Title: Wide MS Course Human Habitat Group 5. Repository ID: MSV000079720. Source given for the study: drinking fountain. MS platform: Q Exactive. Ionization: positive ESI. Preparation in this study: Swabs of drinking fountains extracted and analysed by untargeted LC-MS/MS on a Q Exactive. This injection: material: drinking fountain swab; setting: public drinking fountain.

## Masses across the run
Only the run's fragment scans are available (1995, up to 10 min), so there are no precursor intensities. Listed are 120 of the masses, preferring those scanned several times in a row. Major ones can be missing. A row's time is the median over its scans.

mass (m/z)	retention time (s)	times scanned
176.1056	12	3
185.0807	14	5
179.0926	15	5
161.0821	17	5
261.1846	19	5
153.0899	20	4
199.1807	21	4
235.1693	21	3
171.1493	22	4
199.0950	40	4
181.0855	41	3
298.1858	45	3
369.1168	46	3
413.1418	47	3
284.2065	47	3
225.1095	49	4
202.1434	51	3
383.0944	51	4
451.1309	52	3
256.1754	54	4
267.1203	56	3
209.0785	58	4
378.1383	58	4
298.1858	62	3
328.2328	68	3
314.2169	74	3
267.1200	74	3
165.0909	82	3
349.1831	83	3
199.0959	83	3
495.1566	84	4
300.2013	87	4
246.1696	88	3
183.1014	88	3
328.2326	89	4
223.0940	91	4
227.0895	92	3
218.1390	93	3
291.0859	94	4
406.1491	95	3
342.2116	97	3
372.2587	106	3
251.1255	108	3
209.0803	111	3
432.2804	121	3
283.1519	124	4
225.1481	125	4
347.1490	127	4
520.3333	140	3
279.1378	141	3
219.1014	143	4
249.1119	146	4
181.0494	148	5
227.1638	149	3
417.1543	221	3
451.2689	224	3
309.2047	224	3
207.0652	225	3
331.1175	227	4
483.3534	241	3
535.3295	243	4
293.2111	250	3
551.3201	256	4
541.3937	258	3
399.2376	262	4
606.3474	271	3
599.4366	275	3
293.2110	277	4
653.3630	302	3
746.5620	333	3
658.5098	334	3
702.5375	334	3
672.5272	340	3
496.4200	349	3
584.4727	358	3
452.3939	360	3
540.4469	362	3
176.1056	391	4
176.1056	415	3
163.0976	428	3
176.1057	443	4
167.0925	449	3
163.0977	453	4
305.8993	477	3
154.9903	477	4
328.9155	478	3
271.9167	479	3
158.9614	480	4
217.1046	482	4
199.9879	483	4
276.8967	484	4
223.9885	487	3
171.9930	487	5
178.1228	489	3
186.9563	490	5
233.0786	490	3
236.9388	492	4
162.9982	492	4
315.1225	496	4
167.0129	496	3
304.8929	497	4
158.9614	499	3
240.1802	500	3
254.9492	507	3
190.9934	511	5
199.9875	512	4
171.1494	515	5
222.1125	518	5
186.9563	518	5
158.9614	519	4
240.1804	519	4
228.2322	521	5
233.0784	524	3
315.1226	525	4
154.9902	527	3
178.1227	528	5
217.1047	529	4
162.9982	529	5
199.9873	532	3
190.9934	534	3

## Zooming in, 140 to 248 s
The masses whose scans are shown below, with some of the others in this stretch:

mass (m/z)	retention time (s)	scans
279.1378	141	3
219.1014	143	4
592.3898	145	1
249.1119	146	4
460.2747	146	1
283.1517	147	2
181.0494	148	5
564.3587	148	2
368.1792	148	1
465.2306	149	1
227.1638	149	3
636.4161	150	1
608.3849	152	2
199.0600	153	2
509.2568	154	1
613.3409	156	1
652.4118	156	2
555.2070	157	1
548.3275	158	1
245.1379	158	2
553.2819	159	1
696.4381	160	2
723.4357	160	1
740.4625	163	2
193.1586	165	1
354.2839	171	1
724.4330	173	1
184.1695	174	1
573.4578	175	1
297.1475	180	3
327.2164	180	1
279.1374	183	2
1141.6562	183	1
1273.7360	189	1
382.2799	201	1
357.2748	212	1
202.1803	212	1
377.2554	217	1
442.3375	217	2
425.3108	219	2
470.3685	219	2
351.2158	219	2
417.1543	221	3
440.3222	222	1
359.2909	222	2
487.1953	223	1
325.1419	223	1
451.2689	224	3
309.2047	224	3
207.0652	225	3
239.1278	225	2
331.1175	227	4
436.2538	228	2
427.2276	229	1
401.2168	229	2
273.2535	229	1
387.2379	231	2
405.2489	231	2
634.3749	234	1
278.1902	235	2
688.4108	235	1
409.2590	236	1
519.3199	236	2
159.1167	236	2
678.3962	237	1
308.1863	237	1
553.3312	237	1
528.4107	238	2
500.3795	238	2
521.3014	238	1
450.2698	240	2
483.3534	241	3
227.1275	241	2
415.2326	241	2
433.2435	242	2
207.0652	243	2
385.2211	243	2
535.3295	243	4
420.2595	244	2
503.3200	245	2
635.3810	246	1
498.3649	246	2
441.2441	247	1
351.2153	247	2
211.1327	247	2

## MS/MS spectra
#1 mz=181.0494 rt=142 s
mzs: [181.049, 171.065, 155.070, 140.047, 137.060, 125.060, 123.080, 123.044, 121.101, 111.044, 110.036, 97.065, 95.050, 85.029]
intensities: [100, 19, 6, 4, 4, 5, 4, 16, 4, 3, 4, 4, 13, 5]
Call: Ion formula C9H9O4+; adduct and structure open. Possibly formed in the source.
Fragment ions:
- 85.029 = C4H5O2+ (C5H4O2 lost)
- 95.050 = C6H7O+ (C3H2O3 lost)
- 97.065 = C6H9O+ (C3O3 lost)
- 110.036 = C6H6O2+•
- 111.044 = C6H7O2+ (C3H2O2 lost)
- 123.044 = C7H7O2+ (C2H2O2 lost)
- 125.060 = C7H9O2+ (C2O2 lost)
- 137.060 = C8H9O2+ (CO2 lost)
- 140.047 = C7H8O3+•
- 181.049 = C9H9O4+ (precursor)

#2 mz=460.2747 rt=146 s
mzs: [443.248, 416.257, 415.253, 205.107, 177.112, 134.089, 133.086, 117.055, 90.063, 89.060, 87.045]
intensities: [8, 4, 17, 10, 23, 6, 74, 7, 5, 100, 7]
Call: Ion C19H42NO11+, likely [M+NH4]+ of C19H38O11; structure open. Class: Carboxylic acids and derivatives.
Fragment ions:
- 87.045 = C4H7O2+
- 89.060 = C4H9O2+
- 117.055 = C5H9O3+
- 205.107 = C9H17O5+
- 415.253 = C18H39O10+ (CH3NO lost)
- 443.248 = C19H39O11+ (NH3 lost)
Chance of each structure for C19H38O11 [M+NH4]+:
- O=COCCOCCOCCOCCOCCOCCOCCOCCOCCO (in silico), p=0.18
- O=C(O)CCOCCOCCOCCOCCOCCOCCOCCOCCO, p=0.12
- none of these, p=0.70

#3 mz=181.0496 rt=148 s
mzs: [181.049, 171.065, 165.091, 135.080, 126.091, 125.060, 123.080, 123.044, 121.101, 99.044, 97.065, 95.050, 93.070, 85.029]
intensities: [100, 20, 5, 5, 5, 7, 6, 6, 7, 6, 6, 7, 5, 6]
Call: Ion formula C9H9O4+; adduct and structure open.

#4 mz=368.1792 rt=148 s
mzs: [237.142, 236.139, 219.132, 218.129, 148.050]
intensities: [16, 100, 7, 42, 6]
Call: Ion C17H26N3O6+, likely [M+H]+ of C17H25N3O6; structure open. Class: Pyrimidine nucleosides.
Fragment ions:
- 148.050 = C7H6N3O+
- 218.129 = C12H16N3O+
- 236.139 = C12H18N3O2+
Chance of each structure for C17H25N3O6 [M+H]+:
- CCCCCC(O)c1cnc2ccn(C3OC(CO)C(O)C3O)c(=O)n12 (in silico), p=0.15
- none of these, p=0.85

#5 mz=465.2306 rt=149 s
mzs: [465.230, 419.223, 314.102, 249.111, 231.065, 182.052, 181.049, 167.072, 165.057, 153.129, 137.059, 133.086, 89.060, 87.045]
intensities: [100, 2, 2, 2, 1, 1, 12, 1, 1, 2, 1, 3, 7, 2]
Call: Elutes with scan 2, and the two masses fit one molecule, C19H38O11, as [M+NH4]+ there and [M+Na]+ here. The ion is then C19H38NaO11+.
Fragment ions:
- 87.045 = C4H7O2+
- 89.060 = C4H9O2+
- 137.059 = C8H9O2+
- 181.049 = C9H9O4+
- 231.065 = C13H11O4+
- 249.111 = C14H17O4+
- 419.223 = C18H36NaO9+ (CH2O2 lost)
- 465.230 = C19H38NaO11+ (precursor)

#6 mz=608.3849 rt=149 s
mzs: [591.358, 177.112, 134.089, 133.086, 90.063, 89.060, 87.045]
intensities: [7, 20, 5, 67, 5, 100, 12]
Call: Putatively HO-PEG13-OH (C26H54O14, [M+NH4]+): OCCOCCOCCOCCOCCOCCOCCOCCOCCOCCOCCOCCOCCO No standard was run, so an isomer is possible.
Fragment ions:
- 87.045 = C4H7O2+
- 89.060 = C4H9O2+ (*CCOCCO)

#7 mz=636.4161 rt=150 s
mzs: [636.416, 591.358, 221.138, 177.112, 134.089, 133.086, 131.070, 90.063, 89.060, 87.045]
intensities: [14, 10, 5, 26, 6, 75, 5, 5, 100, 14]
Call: Ion C28H62NO14+, likely [M+NH4]+ of C28H58O14; structure open.
Fragment ions:
- 87.045 = C4H7O2+
- 89.060 = C4H9O2+
- 131.070 = C6H11O3+
- 221.138 = C10H21O5+
- 591.358 = C26H55O14+ (C2H7N lost)
- 636.416 = C28H62NO14+ (precursor)
Chance of each structure for C28H58O14 [M+NH4]+:
- CCOCCOCCOCCOCCOCCOCCOCCOCCOCCOCCOCCOCCOCCO, p=0.19
- OCCOCCOCCOCCOCCOCCOCCCCOCCOCCOCCOCCOCCOCCO (in silico), p=0.13
- none of these, p=0.68

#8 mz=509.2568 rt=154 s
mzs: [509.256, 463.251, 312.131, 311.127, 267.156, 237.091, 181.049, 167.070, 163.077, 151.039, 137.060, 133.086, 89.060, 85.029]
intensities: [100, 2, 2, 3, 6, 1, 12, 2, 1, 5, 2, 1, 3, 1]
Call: Losses from the precursor: CH2O2 to 463.251. Fragments with one fitting formula: 89.060 C4H9O2+, 85.029 C4H5O2+. Often a marker: 89.060 (polyethylene glycol unit); isomers are possible.

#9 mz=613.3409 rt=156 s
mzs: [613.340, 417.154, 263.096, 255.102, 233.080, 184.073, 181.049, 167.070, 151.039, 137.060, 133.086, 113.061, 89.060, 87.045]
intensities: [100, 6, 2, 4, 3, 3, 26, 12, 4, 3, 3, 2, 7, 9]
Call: Comes out with scan 6, and together they fit one molecule, C26H54O14, as [M+NH4]+ there and [M+Na]+ here. Best structure, with high confidence: HO-PEG13-OH, OCCOCCOCCOCCOCCOCCOCCOCCOCCOCCOCCOCCOCCO (C26H54O14, [M+Na]+). Class: Organooxygen compounds. This ion alone may not settle the call.
Fragment ions:
- 87.045 = C4H7O2+
- 89.060 = C4H9O2+ (*CCOCCO)
- 137.060 = C8H9O2+
- 151.039 = C8H7O3+
- 167.070 = C9H11O3+
- 181.049 = C9H9O4+
- 233.080 = C13H13O4+
- 255.102 = C16H15O3+
- 613.340 = C26H54NaO14+ (precursor)

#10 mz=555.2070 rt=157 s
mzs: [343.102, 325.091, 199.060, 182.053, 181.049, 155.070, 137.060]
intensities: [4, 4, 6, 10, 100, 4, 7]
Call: Ion C26H35O13+, likely [M+H]+ of C26H34O13; structure open. Class: Tannins.
Fragment ions:
- 137.060 = C8H9O2+
- 155.070 = C8H11O3+
- 181.049 = C9H9O4+
- 199.060 = C9H11O5+
- 325.091 = C15H17O8+
- 343.102 = C15H19O9+
Chance of each structure for C26H34O13 [M+H]+:
- COc1cc(C(=O)OCC2OC(Oc3c(OC)cc(CCCO)cc3OC)C(O)C(O)C2O)cc(OC)c1O (in silico), p=0.12
- none of these, p=0.88

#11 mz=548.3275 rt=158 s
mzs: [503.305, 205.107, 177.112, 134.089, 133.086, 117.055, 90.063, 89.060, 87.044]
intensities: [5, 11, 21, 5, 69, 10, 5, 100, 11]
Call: Ion C23H50NO13+, likely [M+NH4]+ of C23H46O13; structure open. Class: Carboxylic acids and derivatives.
Fragment ions:
- 87.044 = C4H7O2+
- 89.060 = C4H9O2+
- 117.055 = C5H9O3+
- 205.107 = C9H17O5+
- 503.305 = C22H47O12+ (CH3NO lost)
Chance of each structure for C23H46O13 [M+NH4]+:
- O=C(O)CCOCCOCCOCCOCCOCCOCCOCCOCCOCCOCCO, p=0.20
- COC(=O)COCCOCCOCCOCCOCCOCCOCCOCCOCCOCCO, p=0.12
- O=COCCOCCOCCOCCOCCOCCOCCOCCOCCOCCOCCO (in silico), p=0.11
- none of these, p=0.57

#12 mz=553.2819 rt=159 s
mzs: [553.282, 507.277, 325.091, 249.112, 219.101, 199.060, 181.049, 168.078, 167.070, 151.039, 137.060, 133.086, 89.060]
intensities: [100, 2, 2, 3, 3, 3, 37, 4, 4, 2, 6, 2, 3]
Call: Comes out with scan 11, and the two masses fit one molecule, C23H46O13, as [M+NH4]+ there and [M+Na]+ here. So this ion is probably C23H46NaO13+.
Fragment ions:
- 89.060 = C4H9O2+
- 137.060 = C8H9O2+
- 151.039 = C8H7O3+
- 167.070 = C9H11O3+
- 168.078 = C9H12O3+•
- 181.049 = C9H9O4+
- 199.060 = C9H11O5+
- 219.101 = C13H15O3+
- 249.112 = C14H17O4+
- 507.277 = C22H44NaO11+ (CH2O2 lost)
- 553.282 = C23H46NaO13+ (precursor)

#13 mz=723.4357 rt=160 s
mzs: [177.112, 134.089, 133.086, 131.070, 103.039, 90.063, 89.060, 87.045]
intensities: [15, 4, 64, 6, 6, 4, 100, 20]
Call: Best structure, with high confidence: HO-PEG16-OH, OCCOCCOCCOCCOCCOCCOCCOCCOCCOCCOCCOCCOCCOCCOCCOCCO (C32H66O17, [M+H]+). Class: Organooxygen compounds.
Fragment ions:
- 87.045 = C4H7O2+
- 89.060 = C4H9O2+ (*CCOCCO)
- 103.039 = C4H7O3+
- 131.070 = C6H11O3+
Chance of each structure for C32H66O17 [M+H]+:
- HO-PEG16-OH, OCCOCCOCCOCCOCCOCCOCCOCCOCCOCCOCCOCCOCCOCCOCCOCCO, p=0.95
- none of these, p=0.05

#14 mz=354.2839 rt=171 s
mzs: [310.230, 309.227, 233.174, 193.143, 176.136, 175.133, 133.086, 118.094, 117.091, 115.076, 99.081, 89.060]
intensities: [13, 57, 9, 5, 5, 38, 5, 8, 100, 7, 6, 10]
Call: Ion C17H40NO6+, likely [M+NH4]+ of C17H36O6; structure open.
Fragment ions:
- 89.060 = C4H9O2+
- 99.081 = C6H11O+
- 115.076 = C6H11O2+
- 117.091 = C6H13O2+
- 175.133 = C9H19O3+
- 193.143 = C9H21O4+
- 309.227 = C15H33O6+ (C2H7N lost)
Chance of each structure for C17H36O6 [M+NH4]+:
- CCOCC(C)OCC(C)OCC(C)OCC(C)OCC(C)O, p=0.17
- CCOC(C)COC(C)COC(C)COC(C)COC(C)CO, p=0.05
- none of these, p=0.78

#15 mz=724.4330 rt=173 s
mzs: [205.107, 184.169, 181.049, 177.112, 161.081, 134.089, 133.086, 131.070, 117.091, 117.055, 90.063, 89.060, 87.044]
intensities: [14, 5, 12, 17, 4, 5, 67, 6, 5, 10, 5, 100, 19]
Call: Ion C31H66NO17+, likely [M+NH4]+ of C31H62O17; structure open. Class: Carboxylic acids and derivatives.
Fragment ions:
- 87.044 = C4H7O2+
- 89.060 = C4H9O2+
- 117.055 = C5H9O3+
- 117.091 = C6H13O2+
- 131.070 = C6H11O3+
- 161.081 = C7H13O4+
- 181.049 = C9H9O4+
- 184.169 = C11H22NO+
- 205.107 = C9H17O5+

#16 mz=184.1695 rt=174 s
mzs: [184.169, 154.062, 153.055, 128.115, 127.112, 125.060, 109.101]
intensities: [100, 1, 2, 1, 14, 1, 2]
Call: Ion formula C11H22NO+; adduct and structure open.
Fragment ions:
- 109.101 = C8H13+ (C3H9NO lost)
- 127.112 = C8H15O+ (C3H7N lost)
- 184.169 = C11H22NO+ (precursor)

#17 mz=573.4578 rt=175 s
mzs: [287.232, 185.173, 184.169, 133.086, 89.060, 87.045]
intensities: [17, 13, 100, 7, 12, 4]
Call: Tentative composition C30H61N4O6+. This ion alone may not settle the call.
Fragment ions:
- 87.045 = C4H7O2+
- 184.169 = C11H22NO+
- 287.232 = C15H31N2O3+

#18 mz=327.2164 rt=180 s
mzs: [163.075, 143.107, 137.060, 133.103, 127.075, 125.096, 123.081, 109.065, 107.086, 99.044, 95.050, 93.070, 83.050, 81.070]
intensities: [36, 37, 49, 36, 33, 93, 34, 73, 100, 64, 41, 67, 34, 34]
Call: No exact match. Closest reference: FA 18:3;O2 ([M+H-H2O]+ 293.2111), shifted by +34.0055 (+H2O2). Ion formula C18H31O5+. The formula is firmer than the structure.
Fragment ions:
- 81.070 = C6H9+
- 83.050 = C5H7O+
- 93.070 = C7H9+
- 95.050 = C6H7O+
- 107.086 = C8H11+
- 109.065 = C7H9O+
- 123.081 = C8H11O+
- 125.096 = C8H13O+
- 127.075 = C7H11O2+
- 143.107 = C8H15O2+

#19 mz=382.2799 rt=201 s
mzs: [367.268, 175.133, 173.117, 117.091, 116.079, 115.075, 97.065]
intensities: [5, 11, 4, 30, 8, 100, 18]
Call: Ion C18H40NO7+, likely [M+NH4]+ of C18H36O7; structure open. Class: Organooxygen compounds.
Fragment ions:
- 97.065 = C6H9O+
- 115.075 = C6H11O2+
- 117.091 = C6H13O2+
- 173.117 = C9H17O3+
- 175.133 = C9H19O3+
Chance of each structure for C18H36O7 [M+NH4]+:
- CC(O)COC(C)COC(C)COC(C)COC(C)COCC1CO1 (in silico), p=0.07
- CC(O)COC(C)COCC(C)OCC(C)OCC1COC(C)(C)O1, p=0.04
- CC(=O)COCC(C)OCC(C)OCC(C)OCC(C)OCC(C)O (in silico), p=0.03
- none of these, p=0.86

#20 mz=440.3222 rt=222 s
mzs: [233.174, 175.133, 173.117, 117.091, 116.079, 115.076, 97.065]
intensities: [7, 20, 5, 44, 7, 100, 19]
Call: Ion C21H46NO8+, likely [M+NH4]+ of C21H42O8; structure open. Class: Organooxygen compounds.
Fragment ions:
- 97.065 = C6H9O+
- 115.076 = C6H11O2+
- 117.091 = C6H13O2+
- 173.117 = C9H17O3+
- 175.133 = C9H19O3+
- 233.174 = C12H25O4+
Chance of each structure for C21H42O8 [M+NH4]+:
- CC(O)COC(C)COC(C)COC(C)COC(C)COC(C)COCC1CO1 (in silico), p=0.13
- none of these, p=0.87

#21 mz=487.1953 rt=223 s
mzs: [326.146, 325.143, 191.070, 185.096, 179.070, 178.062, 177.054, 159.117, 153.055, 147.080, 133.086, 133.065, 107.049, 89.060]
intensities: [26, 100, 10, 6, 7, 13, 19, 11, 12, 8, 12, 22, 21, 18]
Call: Level 4: C26H31O9+.
Fragment ions:
- 89.060 = C4H9O2+
- 107.049 = C7H7O+
- 133.065 = C9H9O+
- 147.080 = C10H11O+
- 153.055 = C8H9O3+
- 159.117 = C12H15+
- 177.054 = C10H9O3+
- 178.062 = C10H10O3+•
- 179.070 = C10H11O3+
- 185.096 = C13H13O+
- 191.070 = C11H11O3+
- 325.143 = C20H21O4+

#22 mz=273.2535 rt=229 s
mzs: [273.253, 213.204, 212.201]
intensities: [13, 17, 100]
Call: Ion formula C15H33N2O2+; adduct and structure open.
Fragment ions:
- 212.201 = C13H26NO+ (C2H7NO lost)
- 273.253 = C15H33N2O2+ (precursor)

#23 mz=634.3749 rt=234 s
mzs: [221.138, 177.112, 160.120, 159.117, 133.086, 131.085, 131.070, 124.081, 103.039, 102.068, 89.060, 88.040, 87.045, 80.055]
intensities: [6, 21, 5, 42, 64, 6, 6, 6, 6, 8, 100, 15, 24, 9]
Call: Fragments with one fitting formula: 159.117 C12H15+, 131.085 C10H11+, 131.070 C6H11O3+, 103.039 C4H7O3+, 89.060 C4H9O2+, 88.040 C3H6NO2+, 87.045 C4H7O2+. Often a marker: 89.060 (polyethylene glycol unit); isomers are possible.

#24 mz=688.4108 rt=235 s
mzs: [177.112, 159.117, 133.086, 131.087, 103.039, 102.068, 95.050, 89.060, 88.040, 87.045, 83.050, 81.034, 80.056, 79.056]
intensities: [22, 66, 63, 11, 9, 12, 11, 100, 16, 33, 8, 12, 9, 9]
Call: Fragments with one fitting formula: 159.117 C12H15+, 103.039 C4H7O3+, 95.050 C6H7O+, 89.060 C4H9O2+, 88.040 C3H6NO2+, 87.045 C4H7O2+, 83.050 C5H7O+, 81.034 C5H5O+. Often a marker: 89.060 (polyethylene glycol unit); isomers are possible.

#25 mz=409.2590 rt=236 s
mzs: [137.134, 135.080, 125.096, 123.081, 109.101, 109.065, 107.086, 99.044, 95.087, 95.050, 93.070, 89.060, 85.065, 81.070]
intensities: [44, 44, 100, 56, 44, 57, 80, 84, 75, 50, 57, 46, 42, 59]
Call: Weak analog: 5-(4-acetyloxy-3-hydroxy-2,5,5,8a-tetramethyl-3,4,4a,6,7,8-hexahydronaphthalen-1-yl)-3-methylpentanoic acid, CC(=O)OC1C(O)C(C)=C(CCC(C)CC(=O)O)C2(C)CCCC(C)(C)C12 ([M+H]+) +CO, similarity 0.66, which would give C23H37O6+. Formula candidates: C23H37O6+ 0.46. Fragments with one fitting formula: 135.080 C9H11O+, 125.096 C8H13O+, 123.081 C8H11O+, 109.101 C8H13+, 109.065 C7H9O+, 107.086 C8H11+, 99.044 C5H7O2+, 95.050 C6H7O+, 93.070 C7H9+, 89.060 C4H9O2+, 85.065 C5H9O+, 81.070 C6H9+. Often a marker: 89.060 (polyethylene glycol unit); isomers are possible.

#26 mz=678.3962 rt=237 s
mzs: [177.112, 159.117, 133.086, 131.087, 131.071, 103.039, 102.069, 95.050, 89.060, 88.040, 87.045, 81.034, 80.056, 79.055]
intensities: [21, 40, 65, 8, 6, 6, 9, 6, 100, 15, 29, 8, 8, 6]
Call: Fragments with one fitting formula: 159.117 C12H15+, 131.071 C6H11O3+, 103.039 C4H7O3+, 95.050 C6H7O+, 89.060 C4H9O2+, 88.040 C3H6NO2+, 87.045 C4H7O2+, 81.034 C5H5O+, 79.055 C6H7+. Often a marker: 89.060 (polyethylene glycol unit); isomers are possible.

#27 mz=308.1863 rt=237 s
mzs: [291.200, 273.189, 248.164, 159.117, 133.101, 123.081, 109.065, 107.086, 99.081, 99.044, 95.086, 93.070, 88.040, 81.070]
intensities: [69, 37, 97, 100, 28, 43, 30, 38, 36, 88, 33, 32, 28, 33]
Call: Tentative composition C17H26NO4+. This ion alone may not settle the call.
Fragment ions:
- 81.070 = C6H9+
- 88.040 = C3H6NO2+
- 93.070 = C7H9+
- 95.086 = C7H11+
- 99.044 = C5H7O2+
- 99.081 = C6H11O+
- 107.086 = C8H11+
- 109.065 = C7H9O+
- 123.081 = C8H11O+
- 159.117 = C12H15+
- 248.164 = C15H22NO2+ (C2H4O2 lost)

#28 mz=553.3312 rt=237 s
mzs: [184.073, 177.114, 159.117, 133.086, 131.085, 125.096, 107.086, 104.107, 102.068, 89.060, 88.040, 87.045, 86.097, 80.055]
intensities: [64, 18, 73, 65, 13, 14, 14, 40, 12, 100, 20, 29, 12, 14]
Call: Fragments with one fitting formula: 159.117 C12H15+, 131.085 C10H11+, 125.096 C8H13O+, 107.086 C8H11+, 104.107 C5H14NO+, 89.060 C4H9O2+, 88.040 C3H6NO2+, 87.045 C4H7O2+, 86.097 C5H12N+. Often a marker: 104.107 (choline), 89.060 (polyethylene glycol unit); isomers are possible.

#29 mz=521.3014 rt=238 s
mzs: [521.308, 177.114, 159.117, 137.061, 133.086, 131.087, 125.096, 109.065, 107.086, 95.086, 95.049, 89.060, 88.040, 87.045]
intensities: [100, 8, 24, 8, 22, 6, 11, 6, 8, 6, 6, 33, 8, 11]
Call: Fragments with one fitting formula: 159.117 C12H15+, 125.096 C8H13O+, 109.065 C7H9O+, 107.086 C8H11+, 95.086 C7H11+, 95.049 C6H7O+, 89.060 C4H9O2+, 88.040 C3H6NO2+, 87.045 C4H7O2+. Often a marker: 89.060 (polyethylene glycol unit); isomers are possible.

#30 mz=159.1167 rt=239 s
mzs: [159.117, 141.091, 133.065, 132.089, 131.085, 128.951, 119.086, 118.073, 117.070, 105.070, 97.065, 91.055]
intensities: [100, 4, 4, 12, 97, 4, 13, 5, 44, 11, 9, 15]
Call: Ion formula C12H15+; adduct and structure open.
Fragment ions:
- 91.055 = C7H7+ (C5H8 lost)
- 105.070 = C8H9+ (C4H6 lost)
- 117.070 = C9H9+ (C3H6 lost)
- 119.086 = C9H11+ (C3H4 lost)
- 131.085 = C10H11+ (C2H4 lost)
- 159.117 = C12H15+ (precursor)

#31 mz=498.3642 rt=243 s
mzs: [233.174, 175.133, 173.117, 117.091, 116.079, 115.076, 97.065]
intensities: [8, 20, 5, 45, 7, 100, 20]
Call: Ion C24H52NO9+, likely [M+NH4]+ of C24H48O9; structure open.
Fragment ions:
- 97.065 = C6H9O+
- 115.076 = C6H11O2+
- 117.091 = C6H13O2+
- 173.117 = C9H17O3+
- 175.133 = C9H19O3+
- 233.174 = C12H25O4+

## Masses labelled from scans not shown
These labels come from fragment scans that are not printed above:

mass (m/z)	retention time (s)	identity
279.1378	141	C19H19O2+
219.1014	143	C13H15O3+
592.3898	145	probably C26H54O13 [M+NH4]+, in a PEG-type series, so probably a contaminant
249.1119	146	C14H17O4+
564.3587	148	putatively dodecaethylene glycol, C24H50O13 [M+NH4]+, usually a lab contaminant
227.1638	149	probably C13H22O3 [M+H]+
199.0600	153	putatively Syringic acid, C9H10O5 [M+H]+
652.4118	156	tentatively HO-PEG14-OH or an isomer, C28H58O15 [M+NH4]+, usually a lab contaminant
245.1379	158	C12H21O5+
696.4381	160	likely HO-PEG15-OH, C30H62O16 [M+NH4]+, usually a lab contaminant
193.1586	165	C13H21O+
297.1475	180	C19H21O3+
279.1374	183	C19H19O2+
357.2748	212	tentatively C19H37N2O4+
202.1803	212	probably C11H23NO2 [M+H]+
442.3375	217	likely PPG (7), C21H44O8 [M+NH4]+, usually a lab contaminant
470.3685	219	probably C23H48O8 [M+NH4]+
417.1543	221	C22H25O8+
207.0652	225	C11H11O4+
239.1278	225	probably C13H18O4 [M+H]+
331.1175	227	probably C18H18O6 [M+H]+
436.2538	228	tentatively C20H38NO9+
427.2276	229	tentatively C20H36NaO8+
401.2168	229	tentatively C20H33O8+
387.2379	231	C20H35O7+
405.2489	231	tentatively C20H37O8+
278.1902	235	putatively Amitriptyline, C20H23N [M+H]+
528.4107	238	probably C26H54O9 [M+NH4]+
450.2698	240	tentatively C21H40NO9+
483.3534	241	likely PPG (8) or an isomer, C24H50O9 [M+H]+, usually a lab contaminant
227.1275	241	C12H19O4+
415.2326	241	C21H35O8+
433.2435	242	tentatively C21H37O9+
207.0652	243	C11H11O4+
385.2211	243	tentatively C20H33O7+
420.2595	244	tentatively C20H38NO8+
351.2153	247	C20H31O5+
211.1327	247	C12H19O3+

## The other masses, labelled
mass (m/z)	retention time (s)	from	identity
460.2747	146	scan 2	probably C19H38O11 [M+NH4]+
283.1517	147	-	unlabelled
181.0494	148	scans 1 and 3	C9H9O4+
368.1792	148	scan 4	probably C17H25N3O6 [M+H]+
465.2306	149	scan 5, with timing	probably [M+Na]+ of the molecule that gives 460.2747 (C19H38O11)
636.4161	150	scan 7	probably C28H58O14 [M+NH4]+, in a PEG-type series, so probably a contaminant
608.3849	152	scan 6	putatively HO-PEG13-OH, C26H54O14 [M+NH4]+, usually a lab contaminant
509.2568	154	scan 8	unlabelled
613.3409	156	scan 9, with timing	probably [M+Na]+ of the molecule that gives 608.3849 (putatively HO-PEG13-OH), usually a lab contaminant
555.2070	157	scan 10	probably C26H34O13 [M+H]+
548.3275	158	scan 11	probably C23H46O13 [M+NH4]+
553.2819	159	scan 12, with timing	probably [M+Na]+ of the molecule that gives 548.3275 (C23H46O13)
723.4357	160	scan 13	HO-PEG16-OH, C32H66O17 [M+H]+, usually a lab contaminant
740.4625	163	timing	probably [M+NH4]+ of the molecule that gives 723.4357 (HO-PEG16-OH), usually a lab contaminant
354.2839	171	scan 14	probably C17H36O6 [M+NH4]+
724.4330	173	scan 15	probably C31H62O17 [M+NH4]+
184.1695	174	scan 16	C11H22NO+
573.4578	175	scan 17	tentatively C30H61N4O6+
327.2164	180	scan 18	C18H31O5+
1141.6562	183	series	probably a PEG-type polymer or detergent, one of a series with steps of C2H4O
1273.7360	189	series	probably a PEG-type polymer or detergent, one of a series with steps of C2H4O
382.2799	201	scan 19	probably C18H36O7 [M+NH4]+
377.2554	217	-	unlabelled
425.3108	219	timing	probably [M+H]+ of the molecule that gives 442.3375 (likely PPG (7)), usually a lab contaminant
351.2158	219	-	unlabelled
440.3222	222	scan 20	probably C21H42O8 [M+NH4]+
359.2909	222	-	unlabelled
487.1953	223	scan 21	C26H31O9+
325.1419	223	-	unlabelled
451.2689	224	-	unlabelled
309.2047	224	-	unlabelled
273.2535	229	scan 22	C15H33N2O2+
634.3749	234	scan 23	unlabelled
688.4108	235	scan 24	unlabelled
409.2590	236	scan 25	unlabelled
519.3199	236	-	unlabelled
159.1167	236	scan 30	C12H15+
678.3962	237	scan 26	unlabelled
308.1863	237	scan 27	tentatively C17H26NO4+
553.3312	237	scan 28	unlabelled
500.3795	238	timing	probably [M+NH4]+ of the molecule that gives 483.3534 (likely PPG (8) or an isomer), usually a lab contaminant
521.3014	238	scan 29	unlabelled
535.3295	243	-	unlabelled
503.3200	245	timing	probably [M+Na]+ of the molecule that gives 498.3649 (C24H48O9)
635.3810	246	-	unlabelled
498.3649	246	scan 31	probably C24H48O9 [M+NH4]+
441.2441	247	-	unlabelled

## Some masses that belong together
- At 146 s, 2 masses probably come from one molecule, C19H38O11: 460.2747 [M+NH4]+ and 465.2306 [M+Na]+.
- At 152 s, 2 masses probably come from one molecule, putatively HO-PEG13-OH (C26H54O14), usually a lab contaminant: 608.3849 [M+NH4]+ and 613.3409 [M+Na]+.
- At 158 s, 2 masses probably come from one molecule, C23H46O13: 548.3275 [M+NH4]+ and 553.2819 [M+Na]+.
- At 160 s, 2 masses probably come from one molecule, HO-PEG16-OH (C32H66O17), usually a lab contaminant: 723.4357 [M+H]+ and 740.4625 [M+NH4]+.
- At 217 s, 2 masses probably come from one molecule, likely PPG (7) (C21H44O8), usually a lab contaminant: 442.3375 [M+NH4]+ and 425.3108 [M+H]+.
- At 241 s, 2 masses probably come from one molecule, likely PPG (8) or an isomer (C24H50O9), usually a lab contaminant: 483.3534 [M+H]+ and 500.3795 [M+NH4]+.
- At 246 s, 2 masses probably come from one molecule, C24H48O9: 498.3649 [M+NH4]+ and 503.3200 [M+Na]+.